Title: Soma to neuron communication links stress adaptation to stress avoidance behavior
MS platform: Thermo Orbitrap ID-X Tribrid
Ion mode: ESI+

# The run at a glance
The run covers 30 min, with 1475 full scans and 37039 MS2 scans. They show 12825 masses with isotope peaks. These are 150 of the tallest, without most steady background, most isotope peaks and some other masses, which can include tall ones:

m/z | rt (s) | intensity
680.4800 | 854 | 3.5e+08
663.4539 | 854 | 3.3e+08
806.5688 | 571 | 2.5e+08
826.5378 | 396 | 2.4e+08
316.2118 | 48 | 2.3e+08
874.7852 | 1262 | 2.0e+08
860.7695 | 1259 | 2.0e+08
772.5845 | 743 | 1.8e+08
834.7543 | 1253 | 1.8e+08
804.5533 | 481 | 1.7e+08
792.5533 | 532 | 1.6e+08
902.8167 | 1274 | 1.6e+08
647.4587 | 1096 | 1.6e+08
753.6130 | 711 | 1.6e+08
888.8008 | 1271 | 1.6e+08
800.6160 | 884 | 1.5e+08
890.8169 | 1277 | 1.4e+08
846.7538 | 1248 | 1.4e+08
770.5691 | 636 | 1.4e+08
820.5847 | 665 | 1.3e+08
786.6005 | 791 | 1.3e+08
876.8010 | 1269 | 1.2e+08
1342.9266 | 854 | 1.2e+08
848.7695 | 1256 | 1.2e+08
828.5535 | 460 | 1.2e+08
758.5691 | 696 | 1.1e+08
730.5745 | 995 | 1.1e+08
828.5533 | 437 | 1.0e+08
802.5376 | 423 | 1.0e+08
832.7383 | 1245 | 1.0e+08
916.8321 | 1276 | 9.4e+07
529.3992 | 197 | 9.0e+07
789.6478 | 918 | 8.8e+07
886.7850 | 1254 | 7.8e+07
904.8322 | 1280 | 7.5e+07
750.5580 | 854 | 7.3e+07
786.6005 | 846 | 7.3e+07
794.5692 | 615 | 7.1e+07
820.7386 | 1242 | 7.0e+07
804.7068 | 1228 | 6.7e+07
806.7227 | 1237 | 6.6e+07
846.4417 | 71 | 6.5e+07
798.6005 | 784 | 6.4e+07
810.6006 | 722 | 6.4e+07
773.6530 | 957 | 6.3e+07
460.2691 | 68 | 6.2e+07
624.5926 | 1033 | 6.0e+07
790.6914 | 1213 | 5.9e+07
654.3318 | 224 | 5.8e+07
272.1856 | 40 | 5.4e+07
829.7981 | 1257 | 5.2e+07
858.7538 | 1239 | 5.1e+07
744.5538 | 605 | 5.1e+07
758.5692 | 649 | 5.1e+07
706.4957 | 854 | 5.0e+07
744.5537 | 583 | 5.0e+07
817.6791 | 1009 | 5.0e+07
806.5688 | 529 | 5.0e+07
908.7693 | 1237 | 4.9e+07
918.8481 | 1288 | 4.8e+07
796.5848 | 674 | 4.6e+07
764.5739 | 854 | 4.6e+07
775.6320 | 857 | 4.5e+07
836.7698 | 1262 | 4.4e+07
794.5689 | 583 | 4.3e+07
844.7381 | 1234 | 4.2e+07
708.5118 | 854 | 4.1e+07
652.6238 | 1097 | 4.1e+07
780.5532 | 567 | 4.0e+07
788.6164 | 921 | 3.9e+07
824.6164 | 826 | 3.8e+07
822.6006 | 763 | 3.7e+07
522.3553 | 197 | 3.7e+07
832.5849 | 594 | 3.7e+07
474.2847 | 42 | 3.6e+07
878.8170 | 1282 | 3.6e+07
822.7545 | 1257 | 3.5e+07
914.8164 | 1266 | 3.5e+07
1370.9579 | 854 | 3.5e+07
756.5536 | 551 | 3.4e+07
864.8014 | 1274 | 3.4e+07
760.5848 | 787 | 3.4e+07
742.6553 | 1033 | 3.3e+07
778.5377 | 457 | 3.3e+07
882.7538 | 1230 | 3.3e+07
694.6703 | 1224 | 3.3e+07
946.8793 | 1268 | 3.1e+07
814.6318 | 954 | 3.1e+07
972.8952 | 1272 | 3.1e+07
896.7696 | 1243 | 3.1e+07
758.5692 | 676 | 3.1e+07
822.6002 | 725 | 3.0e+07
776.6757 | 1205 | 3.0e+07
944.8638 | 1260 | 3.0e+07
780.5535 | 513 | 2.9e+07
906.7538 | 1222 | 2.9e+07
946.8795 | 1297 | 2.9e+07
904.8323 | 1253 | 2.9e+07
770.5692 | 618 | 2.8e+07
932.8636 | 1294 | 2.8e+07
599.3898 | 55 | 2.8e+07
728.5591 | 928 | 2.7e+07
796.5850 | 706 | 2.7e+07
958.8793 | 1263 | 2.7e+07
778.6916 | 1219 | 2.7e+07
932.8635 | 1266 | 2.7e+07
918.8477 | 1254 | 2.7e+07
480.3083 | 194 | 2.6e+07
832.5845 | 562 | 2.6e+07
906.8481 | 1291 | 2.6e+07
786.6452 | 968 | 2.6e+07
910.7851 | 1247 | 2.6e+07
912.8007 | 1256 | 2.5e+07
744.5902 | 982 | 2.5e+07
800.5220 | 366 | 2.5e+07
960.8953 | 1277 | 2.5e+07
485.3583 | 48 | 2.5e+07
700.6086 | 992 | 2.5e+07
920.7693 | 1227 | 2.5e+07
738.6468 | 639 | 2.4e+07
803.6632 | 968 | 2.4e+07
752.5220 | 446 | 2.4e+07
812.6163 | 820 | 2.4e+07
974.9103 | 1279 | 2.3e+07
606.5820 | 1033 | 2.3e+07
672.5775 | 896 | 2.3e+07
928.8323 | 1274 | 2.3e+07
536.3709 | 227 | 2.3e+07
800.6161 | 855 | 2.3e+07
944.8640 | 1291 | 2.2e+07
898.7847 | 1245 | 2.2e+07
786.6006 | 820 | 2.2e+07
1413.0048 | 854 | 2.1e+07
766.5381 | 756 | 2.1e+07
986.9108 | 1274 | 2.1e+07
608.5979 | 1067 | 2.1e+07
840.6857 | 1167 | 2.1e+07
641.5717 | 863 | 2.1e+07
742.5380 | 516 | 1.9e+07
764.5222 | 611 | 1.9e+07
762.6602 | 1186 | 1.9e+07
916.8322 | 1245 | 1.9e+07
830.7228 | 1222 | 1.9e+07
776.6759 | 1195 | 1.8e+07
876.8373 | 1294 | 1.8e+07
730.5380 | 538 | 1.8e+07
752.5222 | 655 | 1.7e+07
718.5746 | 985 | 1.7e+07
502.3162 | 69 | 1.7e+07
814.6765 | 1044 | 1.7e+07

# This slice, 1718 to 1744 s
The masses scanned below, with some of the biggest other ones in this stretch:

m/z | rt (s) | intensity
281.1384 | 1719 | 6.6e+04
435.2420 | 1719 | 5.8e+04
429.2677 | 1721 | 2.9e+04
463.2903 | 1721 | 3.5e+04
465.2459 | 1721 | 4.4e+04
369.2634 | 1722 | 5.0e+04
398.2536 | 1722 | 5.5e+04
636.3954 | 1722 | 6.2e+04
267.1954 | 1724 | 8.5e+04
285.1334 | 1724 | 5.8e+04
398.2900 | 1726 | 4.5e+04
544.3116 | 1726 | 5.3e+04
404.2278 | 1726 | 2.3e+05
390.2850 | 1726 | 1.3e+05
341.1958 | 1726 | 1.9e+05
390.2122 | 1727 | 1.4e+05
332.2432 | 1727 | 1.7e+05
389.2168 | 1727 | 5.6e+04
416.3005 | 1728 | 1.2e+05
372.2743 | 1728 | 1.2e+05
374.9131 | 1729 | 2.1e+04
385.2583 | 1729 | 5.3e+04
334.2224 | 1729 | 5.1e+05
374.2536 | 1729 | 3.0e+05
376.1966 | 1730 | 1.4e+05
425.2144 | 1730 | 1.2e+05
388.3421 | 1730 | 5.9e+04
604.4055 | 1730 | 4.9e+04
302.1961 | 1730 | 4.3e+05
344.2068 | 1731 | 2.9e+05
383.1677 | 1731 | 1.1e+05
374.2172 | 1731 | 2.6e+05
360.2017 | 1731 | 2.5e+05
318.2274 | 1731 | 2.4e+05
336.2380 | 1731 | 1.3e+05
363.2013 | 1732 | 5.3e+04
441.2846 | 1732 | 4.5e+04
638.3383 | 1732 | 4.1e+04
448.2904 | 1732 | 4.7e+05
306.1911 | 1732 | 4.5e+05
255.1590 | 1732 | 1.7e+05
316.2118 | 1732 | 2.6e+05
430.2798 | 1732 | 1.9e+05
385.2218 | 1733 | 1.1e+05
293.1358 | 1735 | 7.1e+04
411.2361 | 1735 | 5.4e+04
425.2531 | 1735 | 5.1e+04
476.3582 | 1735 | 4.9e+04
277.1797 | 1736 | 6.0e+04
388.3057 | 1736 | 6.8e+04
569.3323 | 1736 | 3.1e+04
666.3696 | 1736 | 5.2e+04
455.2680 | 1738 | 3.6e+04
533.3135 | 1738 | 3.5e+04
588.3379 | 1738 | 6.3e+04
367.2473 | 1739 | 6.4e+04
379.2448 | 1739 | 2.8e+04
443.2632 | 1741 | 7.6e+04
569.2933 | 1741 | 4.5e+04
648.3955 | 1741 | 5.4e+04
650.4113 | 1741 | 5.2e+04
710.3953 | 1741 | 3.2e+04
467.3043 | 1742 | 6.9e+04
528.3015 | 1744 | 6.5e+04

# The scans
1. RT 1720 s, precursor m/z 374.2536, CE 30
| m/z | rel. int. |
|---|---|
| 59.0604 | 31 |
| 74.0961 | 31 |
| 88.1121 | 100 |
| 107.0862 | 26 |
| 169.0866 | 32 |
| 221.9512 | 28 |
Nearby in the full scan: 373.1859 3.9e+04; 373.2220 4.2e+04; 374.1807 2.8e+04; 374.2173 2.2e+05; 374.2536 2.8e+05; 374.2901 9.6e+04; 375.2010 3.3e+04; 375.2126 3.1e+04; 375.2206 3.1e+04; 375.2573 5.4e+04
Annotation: Ion formula probably C19H36NO6+. A better scan would help confirm this. The spectrum may be mixed.
Peak assignments:
74.0961 C4H12N+
88.1121 C5H14N+
107.0862 C8H11+
169.0866 C9H13O3+

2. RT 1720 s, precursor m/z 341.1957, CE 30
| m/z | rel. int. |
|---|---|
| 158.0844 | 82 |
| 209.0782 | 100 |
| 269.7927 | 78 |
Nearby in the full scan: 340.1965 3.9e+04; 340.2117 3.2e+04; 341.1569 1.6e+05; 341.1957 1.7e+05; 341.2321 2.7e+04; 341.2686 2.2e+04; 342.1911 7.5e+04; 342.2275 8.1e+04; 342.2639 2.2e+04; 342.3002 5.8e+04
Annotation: Ion formula probably C18H29O6+. A better scan would help confirm this. Much of the strong signal is not assigned to this ion. The spectrum may be mixed.

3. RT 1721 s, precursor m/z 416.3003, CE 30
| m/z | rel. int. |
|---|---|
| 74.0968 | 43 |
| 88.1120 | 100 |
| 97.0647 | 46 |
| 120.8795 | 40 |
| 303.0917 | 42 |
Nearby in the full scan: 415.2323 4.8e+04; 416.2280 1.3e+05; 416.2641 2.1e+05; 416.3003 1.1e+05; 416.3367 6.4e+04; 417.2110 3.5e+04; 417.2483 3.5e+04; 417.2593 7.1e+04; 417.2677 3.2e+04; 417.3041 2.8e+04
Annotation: Ion formula probably C22H42NO6+. A better scan would help confirm this. The spectrum may be mixed.
Peak assignments:
74.0968 C4H12N+
88.1120 C5H14N+
97.0647 C6H9O+

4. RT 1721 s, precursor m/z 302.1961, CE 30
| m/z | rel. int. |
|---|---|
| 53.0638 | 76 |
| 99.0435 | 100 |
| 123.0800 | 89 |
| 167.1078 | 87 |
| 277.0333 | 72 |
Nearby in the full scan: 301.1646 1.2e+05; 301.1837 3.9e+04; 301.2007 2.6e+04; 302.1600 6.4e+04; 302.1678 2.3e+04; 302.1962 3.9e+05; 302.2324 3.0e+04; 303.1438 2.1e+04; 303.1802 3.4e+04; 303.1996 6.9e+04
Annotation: Ion formula probably C15H28NO5+.

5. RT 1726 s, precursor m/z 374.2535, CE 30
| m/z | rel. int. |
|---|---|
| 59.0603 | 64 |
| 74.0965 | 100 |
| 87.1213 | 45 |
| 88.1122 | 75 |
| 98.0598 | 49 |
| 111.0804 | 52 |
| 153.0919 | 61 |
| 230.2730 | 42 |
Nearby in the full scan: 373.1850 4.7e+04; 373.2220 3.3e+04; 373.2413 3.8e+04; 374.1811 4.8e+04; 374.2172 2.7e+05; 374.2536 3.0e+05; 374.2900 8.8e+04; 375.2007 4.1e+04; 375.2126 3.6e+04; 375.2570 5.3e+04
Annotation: Ion formula probably C19H36NO6+. A better scan would help confirm this. The spectrum may be mixed.
Peak assignments:
74.0965 C4H12N+
88.1122 C5H14N+
98.0598 C5H8NO+
111.0804 C7H11O+

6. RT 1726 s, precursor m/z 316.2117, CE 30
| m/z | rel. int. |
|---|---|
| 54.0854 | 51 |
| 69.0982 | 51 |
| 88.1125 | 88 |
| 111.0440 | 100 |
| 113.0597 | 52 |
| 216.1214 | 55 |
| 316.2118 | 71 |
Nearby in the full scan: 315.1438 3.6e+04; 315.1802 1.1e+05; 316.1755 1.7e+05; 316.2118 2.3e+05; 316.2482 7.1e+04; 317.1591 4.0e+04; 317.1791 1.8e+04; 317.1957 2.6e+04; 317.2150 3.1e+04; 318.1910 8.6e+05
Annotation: Ion formula probably C16H30NO5+. A better scan would help confirm this. The spectrum may be mixed.
Peak assignments:
88.1125 C5H14N+
111.0440 C6H7O2+
113.0597 C6H9O2+
316.2118 C16H30NO5+ precursor

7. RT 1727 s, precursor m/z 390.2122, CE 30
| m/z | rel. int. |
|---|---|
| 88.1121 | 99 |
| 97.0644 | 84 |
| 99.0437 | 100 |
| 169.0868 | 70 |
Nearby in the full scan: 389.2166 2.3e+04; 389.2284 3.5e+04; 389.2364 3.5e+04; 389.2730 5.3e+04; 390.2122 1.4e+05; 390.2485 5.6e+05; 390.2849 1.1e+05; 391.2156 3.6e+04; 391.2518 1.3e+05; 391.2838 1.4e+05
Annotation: Ion formula probably C18H32NO8+. A better scan would help confirm this. The spectrum may be mixed.
Peak assignments:
88.1121 C5H14N+
97.0644 C6H9O+
99.0437 C5H7O2+

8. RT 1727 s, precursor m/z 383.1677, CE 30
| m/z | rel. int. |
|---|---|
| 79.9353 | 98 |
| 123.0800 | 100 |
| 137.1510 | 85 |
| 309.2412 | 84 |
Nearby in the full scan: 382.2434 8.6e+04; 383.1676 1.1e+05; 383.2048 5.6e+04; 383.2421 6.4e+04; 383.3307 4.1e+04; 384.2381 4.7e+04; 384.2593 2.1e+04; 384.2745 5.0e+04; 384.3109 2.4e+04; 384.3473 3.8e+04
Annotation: Ion formula probably C17H28NaO8+. This ion alone may not settle the call. The spectrum may be mixed.

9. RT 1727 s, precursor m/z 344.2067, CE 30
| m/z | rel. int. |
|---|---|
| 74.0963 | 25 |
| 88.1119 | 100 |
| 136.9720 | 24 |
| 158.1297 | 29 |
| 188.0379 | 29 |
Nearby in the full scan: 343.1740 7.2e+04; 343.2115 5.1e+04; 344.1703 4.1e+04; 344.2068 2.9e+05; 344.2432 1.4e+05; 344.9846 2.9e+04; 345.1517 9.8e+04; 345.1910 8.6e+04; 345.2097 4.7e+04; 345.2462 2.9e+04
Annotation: Ion formula probably C17H30NO6+. This ion alone may not settle the call.
Peak assignments:
74.0963 C4H12N+
88.1119 C5H14N+

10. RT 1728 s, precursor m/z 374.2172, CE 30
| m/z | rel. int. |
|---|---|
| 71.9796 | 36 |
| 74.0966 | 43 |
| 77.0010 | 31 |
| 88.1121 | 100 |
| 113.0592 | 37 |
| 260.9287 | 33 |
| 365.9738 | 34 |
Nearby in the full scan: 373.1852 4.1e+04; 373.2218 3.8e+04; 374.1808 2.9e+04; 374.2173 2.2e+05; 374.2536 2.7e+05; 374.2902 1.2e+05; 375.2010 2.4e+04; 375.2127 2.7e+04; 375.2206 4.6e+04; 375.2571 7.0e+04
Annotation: Ion formula probably C18H32NO7+. A better scan would help confirm this. The spectrum may be mixed.
Peak assignments:
74.0966 C4H12N+
88.1121 C5H14N+
113.0592 C6H9O2+

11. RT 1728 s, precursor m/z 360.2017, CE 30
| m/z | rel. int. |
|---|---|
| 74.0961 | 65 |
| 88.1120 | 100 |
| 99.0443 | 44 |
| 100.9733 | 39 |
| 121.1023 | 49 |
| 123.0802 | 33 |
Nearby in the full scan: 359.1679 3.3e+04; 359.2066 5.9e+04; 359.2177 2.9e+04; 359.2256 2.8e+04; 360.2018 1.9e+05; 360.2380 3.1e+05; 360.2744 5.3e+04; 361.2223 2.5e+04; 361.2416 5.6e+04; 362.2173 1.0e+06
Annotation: Ion formula probably C17H30NO7+. The spectrum may be mixed.
Peak assignments:
74.0961 C4H12N+
88.1120 C5H14N+
99.0443 C5H7O2+
123.0802 C8H11O+

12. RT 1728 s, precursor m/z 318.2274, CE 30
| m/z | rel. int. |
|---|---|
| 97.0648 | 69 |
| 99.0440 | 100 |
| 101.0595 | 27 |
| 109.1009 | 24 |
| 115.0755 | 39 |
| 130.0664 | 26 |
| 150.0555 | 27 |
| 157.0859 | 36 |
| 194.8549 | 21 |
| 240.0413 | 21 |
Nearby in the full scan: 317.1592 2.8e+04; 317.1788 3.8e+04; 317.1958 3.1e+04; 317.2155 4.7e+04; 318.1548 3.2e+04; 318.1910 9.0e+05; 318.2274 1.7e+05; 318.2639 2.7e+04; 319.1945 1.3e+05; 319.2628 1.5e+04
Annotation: Ion formula probably C16H32NO5+. The spectrum may be mixed.
Peak assignments:
97.0648 C6H9O+
99.0440 C5H7O2+
101.0595 C5H9O2+
109.1009 C8H13+
115.0755 C6H11O2+
150.0555 C8H8NO2+
157.0859 C8H13O3+ (C8H19NO2 lost)

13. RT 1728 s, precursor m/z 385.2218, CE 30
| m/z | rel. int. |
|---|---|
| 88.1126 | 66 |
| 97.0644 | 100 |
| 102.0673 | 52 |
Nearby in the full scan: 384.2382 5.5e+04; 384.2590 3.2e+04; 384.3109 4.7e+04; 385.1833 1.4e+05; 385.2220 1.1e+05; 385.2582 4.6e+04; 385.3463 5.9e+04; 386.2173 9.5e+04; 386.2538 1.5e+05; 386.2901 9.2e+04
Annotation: Ion formula probably C20H33O7+. A better scan would help confirm this. The spectrum may be mixed.
Peak assignments:
97.0644 C6H9O+
Ranked candidates for C20H32O7 [M+H]+:
Blumeaene K, (rel)-, CC1=C2C(=O)C(C(C)C)CC(OC(=O)C(C)(O)C(C)O)C(C)(O)C2(O)CC1 0.04
COCC(C)(COC(=O)C1CCOC(C)C1)COC(=O)C1CCC2OC2C1 0.03
C=CC(=O)CCCOC(=O)COC(=O)CCCCCOC(=O)C(C)(C)CC 0.03
none of these 0.90

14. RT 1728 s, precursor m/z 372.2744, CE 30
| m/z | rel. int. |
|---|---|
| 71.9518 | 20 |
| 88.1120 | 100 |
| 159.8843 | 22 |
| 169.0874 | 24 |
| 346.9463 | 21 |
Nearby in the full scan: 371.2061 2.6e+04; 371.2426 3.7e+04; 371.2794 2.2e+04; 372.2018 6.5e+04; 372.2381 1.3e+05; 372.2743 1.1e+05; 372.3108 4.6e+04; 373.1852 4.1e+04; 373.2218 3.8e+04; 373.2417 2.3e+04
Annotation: Ion formula probably C20H38NO5+. A better scan would help confirm this. The spectrum may be mixed.
Peak assignments:
88.1120 C5H14N+
169.0874 C12H11N+•

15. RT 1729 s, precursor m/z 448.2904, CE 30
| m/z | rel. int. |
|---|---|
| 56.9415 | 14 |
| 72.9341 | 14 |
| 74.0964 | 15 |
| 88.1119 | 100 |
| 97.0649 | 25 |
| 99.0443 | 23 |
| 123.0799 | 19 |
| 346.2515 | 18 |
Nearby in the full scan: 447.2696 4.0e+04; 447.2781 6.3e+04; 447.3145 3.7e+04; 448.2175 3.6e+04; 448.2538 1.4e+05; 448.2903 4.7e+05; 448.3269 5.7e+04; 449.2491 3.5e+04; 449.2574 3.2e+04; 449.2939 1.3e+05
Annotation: Ion formula probably C22H42NO8+.
Peak assignments:
74.0964 C4H12N+
88.1119 C5H14N+
97.0649 C6H9O+
99.0443 C5H7O2+
123.0799 C8H11O+

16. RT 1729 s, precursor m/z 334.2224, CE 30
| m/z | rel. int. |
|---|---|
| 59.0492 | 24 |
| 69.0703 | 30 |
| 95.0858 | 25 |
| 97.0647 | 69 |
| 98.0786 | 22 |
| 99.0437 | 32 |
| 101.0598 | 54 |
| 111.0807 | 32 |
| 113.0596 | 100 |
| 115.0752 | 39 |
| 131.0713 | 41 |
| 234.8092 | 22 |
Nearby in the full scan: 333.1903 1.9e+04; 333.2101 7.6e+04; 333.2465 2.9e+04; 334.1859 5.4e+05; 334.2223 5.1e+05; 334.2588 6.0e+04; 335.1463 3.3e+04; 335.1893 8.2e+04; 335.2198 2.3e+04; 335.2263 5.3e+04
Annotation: C16H32NO6+; most likely C16H28O6 as [M+NH4]+. No structure assigned. The spectrum may be mixed.
Peak assignments:
59.0492 C3H7O+
69.0703 C5H9+
95.0858 C7H11+
97.0647 C6H9O+
99.0437 C5H7O2+
101.0598 C5H9O2+
111.0807 C7H11O+
113.0596 C6H9O2+
115.0752 C6H11O2+

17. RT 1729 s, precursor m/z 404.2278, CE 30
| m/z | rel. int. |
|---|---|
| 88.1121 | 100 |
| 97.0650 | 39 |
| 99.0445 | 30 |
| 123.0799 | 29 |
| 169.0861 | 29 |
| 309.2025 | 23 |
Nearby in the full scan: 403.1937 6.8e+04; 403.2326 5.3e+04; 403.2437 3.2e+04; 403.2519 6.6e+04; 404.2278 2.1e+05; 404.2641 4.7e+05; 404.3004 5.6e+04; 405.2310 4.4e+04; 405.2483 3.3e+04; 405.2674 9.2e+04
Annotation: Ion formula probably C19H34NO8+. A better scan would help confirm this. The spectrum may be mixed.
Peak assignments:
88.1121 C5H14N+
97.0650 C6H9O+
99.0445 C5H7O2+
123.0799 C8H11O+
169.0861 C9H13O3+

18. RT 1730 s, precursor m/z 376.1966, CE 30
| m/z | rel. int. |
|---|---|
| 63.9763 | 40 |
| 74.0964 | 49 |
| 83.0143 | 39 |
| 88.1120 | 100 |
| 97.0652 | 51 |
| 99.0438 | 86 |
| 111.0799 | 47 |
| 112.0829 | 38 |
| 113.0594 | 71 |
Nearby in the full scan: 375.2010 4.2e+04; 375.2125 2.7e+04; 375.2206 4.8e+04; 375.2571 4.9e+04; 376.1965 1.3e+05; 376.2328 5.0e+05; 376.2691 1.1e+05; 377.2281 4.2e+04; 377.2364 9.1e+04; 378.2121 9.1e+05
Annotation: Ion formula probably C17H30NO8+. The spectrum may be mixed.
Peak assignments:
74.0964 C4H12N+
88.1120 C5H14N+
97.0652 C6H9O+
99.0438 C5H7O2+
111.0799 C7H11O+
113.0594 C6H9O2+

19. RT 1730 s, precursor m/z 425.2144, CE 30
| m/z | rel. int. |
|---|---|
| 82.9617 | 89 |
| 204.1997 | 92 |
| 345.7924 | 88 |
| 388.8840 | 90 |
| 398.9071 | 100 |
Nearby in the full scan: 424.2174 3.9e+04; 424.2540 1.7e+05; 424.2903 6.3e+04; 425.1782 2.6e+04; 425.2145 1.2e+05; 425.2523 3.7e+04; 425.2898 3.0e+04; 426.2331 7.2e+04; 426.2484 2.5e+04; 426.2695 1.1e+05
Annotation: Ion formula probably C20H34NaO8+. This ion alone may not settle the call. Much of the strong signal is not assigned to this ion.

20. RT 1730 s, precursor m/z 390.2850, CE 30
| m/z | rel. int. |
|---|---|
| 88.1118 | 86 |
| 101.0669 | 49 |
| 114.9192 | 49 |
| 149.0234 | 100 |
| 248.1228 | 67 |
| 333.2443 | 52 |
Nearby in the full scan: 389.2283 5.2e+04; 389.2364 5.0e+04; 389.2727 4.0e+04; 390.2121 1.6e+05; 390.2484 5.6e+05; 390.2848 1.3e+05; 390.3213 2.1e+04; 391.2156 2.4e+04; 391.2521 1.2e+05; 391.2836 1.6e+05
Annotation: Ion formula probably C20H40NO6+. A better scan would help confirm this. The spectrum may be mixed.

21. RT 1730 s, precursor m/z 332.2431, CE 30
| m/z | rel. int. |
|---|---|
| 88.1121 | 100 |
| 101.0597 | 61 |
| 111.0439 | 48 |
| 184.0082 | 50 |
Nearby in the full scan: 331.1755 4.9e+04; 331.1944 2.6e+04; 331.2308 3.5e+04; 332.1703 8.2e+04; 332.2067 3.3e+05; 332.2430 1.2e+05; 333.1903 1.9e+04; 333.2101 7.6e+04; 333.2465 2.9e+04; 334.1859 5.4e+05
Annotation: Ion formula probably C17H34NO5+. A better scan would help confirm this. The spectrum may be mixed.
Peak assignments:
88.1121 C5H14N+
101.0597 C5H9O2+
111.0439 C6H7O2+

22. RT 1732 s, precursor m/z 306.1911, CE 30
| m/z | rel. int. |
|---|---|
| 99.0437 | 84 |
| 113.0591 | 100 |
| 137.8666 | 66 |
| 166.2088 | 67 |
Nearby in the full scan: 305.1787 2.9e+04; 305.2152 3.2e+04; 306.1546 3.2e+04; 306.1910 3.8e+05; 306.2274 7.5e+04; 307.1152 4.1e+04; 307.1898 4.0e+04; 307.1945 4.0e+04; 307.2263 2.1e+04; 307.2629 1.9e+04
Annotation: Ion formula C14H28NO6+; adduct and structure open.
Peak assignments:
99.0437 C5H7O2+
113.0591 C6H9O2+ (C8H19NO4 lost)

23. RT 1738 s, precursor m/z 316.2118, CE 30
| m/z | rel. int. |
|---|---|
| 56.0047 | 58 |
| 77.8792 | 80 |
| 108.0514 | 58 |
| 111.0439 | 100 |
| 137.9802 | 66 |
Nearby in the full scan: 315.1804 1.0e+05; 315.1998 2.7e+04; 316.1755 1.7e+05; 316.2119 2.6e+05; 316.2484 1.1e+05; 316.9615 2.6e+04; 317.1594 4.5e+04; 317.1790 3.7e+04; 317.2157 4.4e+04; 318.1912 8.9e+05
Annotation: Ion formula probably C16H30NO5+. Much of the strong signal is not assigned to this ion. The spectrum may be mixed.

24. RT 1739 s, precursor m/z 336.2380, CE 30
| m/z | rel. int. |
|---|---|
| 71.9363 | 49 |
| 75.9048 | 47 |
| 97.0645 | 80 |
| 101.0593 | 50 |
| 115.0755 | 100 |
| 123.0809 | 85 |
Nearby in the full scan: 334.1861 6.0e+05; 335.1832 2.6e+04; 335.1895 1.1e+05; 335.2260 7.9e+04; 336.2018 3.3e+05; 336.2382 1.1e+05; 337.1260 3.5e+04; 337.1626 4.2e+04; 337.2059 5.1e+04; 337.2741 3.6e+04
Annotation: Ion formula probably C16H34NO6+. The spectrum may be mixed.
Peak assignments:
97.0645 C6H9O+
101.0593 C5H9O2+
115.0755 C6H11O2+
123.0809 C8H11O+

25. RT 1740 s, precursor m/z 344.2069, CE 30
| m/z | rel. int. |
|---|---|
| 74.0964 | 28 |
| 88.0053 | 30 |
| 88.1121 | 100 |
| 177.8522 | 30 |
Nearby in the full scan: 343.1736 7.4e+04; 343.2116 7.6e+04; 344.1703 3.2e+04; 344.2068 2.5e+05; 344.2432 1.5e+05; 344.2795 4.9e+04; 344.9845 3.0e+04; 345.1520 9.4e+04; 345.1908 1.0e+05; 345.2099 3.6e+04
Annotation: Ion formula probably C17H30NO6+. A better scan would help confirm this. The spectrum may be mixed.
Peak assignments:
74.0964 C4H12N+
88.1121 C5H14N+

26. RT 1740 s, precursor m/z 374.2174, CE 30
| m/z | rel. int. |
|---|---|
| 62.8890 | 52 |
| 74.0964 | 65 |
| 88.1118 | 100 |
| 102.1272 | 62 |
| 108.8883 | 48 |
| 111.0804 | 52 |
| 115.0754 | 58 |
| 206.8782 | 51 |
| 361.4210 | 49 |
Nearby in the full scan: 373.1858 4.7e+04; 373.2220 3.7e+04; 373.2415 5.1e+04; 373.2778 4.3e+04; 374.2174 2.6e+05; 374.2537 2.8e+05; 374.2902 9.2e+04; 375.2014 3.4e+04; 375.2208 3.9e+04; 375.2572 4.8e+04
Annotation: Ion formula probably C18H32NO7+. A better scan would help confirm this. The spectrum may be mixed.
Peak assignments:
74.0964 C4H12N+
88.1118 C5H14N+
102.1272 C6H16N+
111.0804 C7H11O+
115.0754 C6H11O2+

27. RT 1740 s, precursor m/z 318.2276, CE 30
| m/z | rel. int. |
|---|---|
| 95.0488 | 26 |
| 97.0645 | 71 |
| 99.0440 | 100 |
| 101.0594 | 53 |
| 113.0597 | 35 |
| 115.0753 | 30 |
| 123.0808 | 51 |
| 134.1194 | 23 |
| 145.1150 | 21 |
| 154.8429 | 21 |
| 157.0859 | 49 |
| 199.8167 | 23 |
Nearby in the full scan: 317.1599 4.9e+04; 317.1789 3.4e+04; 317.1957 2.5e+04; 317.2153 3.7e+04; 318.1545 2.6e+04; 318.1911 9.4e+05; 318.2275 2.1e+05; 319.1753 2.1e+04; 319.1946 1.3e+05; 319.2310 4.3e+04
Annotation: Ion formula probably C16H32NO5+. The spectrum may be mixed.
Peak assignments:
95.0488 C6H7O+
97.0645 C6H9O+
99.0440 C5H7O2+
101.0594 C5H9O2+
113.0597 C6H9O2+
115.0753 C6H11O2+
123.0808 C8H11O+
157.0859 C8H13O3+ (C8H19NO2 lost)

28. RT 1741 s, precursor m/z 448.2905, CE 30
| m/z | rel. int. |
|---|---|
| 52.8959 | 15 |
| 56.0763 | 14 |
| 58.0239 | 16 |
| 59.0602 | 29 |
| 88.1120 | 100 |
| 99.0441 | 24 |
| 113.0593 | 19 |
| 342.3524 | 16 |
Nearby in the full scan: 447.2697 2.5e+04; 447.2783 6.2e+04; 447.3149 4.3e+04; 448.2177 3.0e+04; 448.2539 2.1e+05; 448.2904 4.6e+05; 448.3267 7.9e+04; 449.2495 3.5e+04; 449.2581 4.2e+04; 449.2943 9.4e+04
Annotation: Ion formula C22H42NO8+; adduct and structure open. A better scan would help confirm this.
Peak assignments:
99.0441 C5H7O2+
113.0593 C6H9O2+

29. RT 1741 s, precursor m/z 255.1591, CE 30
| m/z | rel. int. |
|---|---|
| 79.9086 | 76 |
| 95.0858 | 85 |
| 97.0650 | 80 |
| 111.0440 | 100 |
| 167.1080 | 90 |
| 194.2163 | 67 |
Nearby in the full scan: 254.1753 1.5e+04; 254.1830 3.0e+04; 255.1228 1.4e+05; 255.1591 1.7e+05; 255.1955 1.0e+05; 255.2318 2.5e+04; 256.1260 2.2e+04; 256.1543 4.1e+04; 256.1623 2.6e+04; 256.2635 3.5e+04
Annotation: Ion formula probably C14H23O4+. The spectrum may be mixed.
Peak assignments:
95.0858 C7H11+ (C7H12O4 lost)
97.0650 C6H9O+ (C8H14O3 lost)
111.0440 C6H7O2+ (C8H16O2 lost)
Ranked candidates for C14H22O4 [M+H]+:
COC1CC(OCC2C=CCCC2)C2COC1O2 0.05
COC1CC(OCC2=CCCCC2)C2COC1O2 0.04
CC(=CCOC(=O)C(C)C)CCC=C(C)C(=O)O (in silico) 0.03
none of these 0.88

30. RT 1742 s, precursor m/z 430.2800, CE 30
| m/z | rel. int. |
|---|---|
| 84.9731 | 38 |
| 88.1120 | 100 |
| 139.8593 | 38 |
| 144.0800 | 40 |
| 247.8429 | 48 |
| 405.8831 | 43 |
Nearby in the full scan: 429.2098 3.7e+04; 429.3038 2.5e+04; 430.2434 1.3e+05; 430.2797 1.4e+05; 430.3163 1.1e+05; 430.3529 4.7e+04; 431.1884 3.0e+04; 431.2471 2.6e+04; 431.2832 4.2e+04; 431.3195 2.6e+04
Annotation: Ion formula probably C22H40NO7+. A better scan would help confirm this. Much of the strong signal is not assigned to this ion. The spectrum may be mixed.

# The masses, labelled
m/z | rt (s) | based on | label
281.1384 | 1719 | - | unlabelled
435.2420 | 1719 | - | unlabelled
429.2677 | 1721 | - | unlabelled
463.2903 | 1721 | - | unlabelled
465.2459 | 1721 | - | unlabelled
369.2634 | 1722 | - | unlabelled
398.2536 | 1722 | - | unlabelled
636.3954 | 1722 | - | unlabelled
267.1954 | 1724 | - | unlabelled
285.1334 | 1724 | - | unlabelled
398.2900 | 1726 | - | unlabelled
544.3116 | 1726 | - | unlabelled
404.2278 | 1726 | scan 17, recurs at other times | tentatively C19H34NO8+ (the spectrum may be mixed) (perhaps background, or a peak's tail)
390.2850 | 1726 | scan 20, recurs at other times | tentatively C20H40NO6+ (the spectrum may be mixed) (perhaps background, or a peak's tail)
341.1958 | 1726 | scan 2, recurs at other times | tentatively C18H29O6+ (the spectrum may be mixed) (perhaps background, or a peak's tail)
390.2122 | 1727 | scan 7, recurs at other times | tentatively C18H32NO8+ (the spectrum may be mixed) (perhaps background, or a peak's tail)
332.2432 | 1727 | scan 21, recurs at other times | tentatively C17H34NO5+ (the spectrum may be mixed) (perhaps background, or a peak's tail)
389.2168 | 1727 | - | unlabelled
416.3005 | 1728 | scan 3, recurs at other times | tentatively C22H42NO6+ (the spectrum may be mixed) (perhaps background, or a peak's tail)
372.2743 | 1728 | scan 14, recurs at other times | tentatively C20H38NO5+ (the spectrum may be mixed) (perhaps background, or a peak's tail)
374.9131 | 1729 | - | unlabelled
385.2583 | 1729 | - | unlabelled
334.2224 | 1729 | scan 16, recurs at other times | probably C16H28O6 [M+NH4]+ (the spectrum may be mixed) (perhaps background, or a peak's tail)
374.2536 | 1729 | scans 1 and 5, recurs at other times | tentatively C19H36NO6+ (the spectrum may be mixed) (perhaps background, or a peak's tail)
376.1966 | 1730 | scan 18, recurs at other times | tentatively C17H30NO8+ (the spectrum may be mixed) (perhaps background, or a peak's tail)
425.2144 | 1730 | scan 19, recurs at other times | tentatively C20H34NaO8+ (the spectrum may be mixed) (perhaps background, or a peak's tail)
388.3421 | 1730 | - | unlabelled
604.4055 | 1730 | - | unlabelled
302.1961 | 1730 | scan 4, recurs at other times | tentatively C15H28NO5+ (perhaps background, or a peak's tail)
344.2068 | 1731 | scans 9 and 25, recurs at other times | tentatively C17H30NO6+ (perhaps background, or a peak's tail)
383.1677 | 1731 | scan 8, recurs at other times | tentatively C17H28NaO8+ (the spectrum may be mixed) (perhaps background, or a peak's tail)
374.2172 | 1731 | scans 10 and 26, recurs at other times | tentatively C18H32NO7+ (the spectrum may be mixed) (perhaps background, or a peak's tail)
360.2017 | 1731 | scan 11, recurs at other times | tentatively C17H30NO7+ (the spectrum may be mixed) (perhaps background, or a peak's tail)
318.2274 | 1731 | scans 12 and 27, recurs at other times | tentatively C16H32NO5+ (the spectrum may be mixed) (perhaps background, or a peak's tail)
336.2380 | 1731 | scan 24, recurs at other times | tentatively C16H34NO6+ (the spectrum may be mixed) (perhaps background, or a peak's tail)
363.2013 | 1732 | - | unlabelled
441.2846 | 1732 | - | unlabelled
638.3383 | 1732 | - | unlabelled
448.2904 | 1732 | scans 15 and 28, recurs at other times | tentatively C22H42NO8+ (perhaps background, or a peak's tail)
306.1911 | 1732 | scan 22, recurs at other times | C14H28NO6+ (perhaps background, or a peak's tail)
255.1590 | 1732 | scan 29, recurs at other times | tentatively C14H23O4+ (the spectrum may be mixed) (perhaps background, or a peak's tail)
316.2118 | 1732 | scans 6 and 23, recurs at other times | tentatively C16H30NO5+ (the spectrum may be mixed) (perhaps background, or a peak's tail)
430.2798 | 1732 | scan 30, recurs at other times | tentatively C22H40NO7+ (the spectrum may be mixed) (perhaps background, or a peak's tail)
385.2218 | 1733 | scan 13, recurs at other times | tentatively C20H33O7+ (the spectrum may be mixed) (perhaps background, or a peak's tail)
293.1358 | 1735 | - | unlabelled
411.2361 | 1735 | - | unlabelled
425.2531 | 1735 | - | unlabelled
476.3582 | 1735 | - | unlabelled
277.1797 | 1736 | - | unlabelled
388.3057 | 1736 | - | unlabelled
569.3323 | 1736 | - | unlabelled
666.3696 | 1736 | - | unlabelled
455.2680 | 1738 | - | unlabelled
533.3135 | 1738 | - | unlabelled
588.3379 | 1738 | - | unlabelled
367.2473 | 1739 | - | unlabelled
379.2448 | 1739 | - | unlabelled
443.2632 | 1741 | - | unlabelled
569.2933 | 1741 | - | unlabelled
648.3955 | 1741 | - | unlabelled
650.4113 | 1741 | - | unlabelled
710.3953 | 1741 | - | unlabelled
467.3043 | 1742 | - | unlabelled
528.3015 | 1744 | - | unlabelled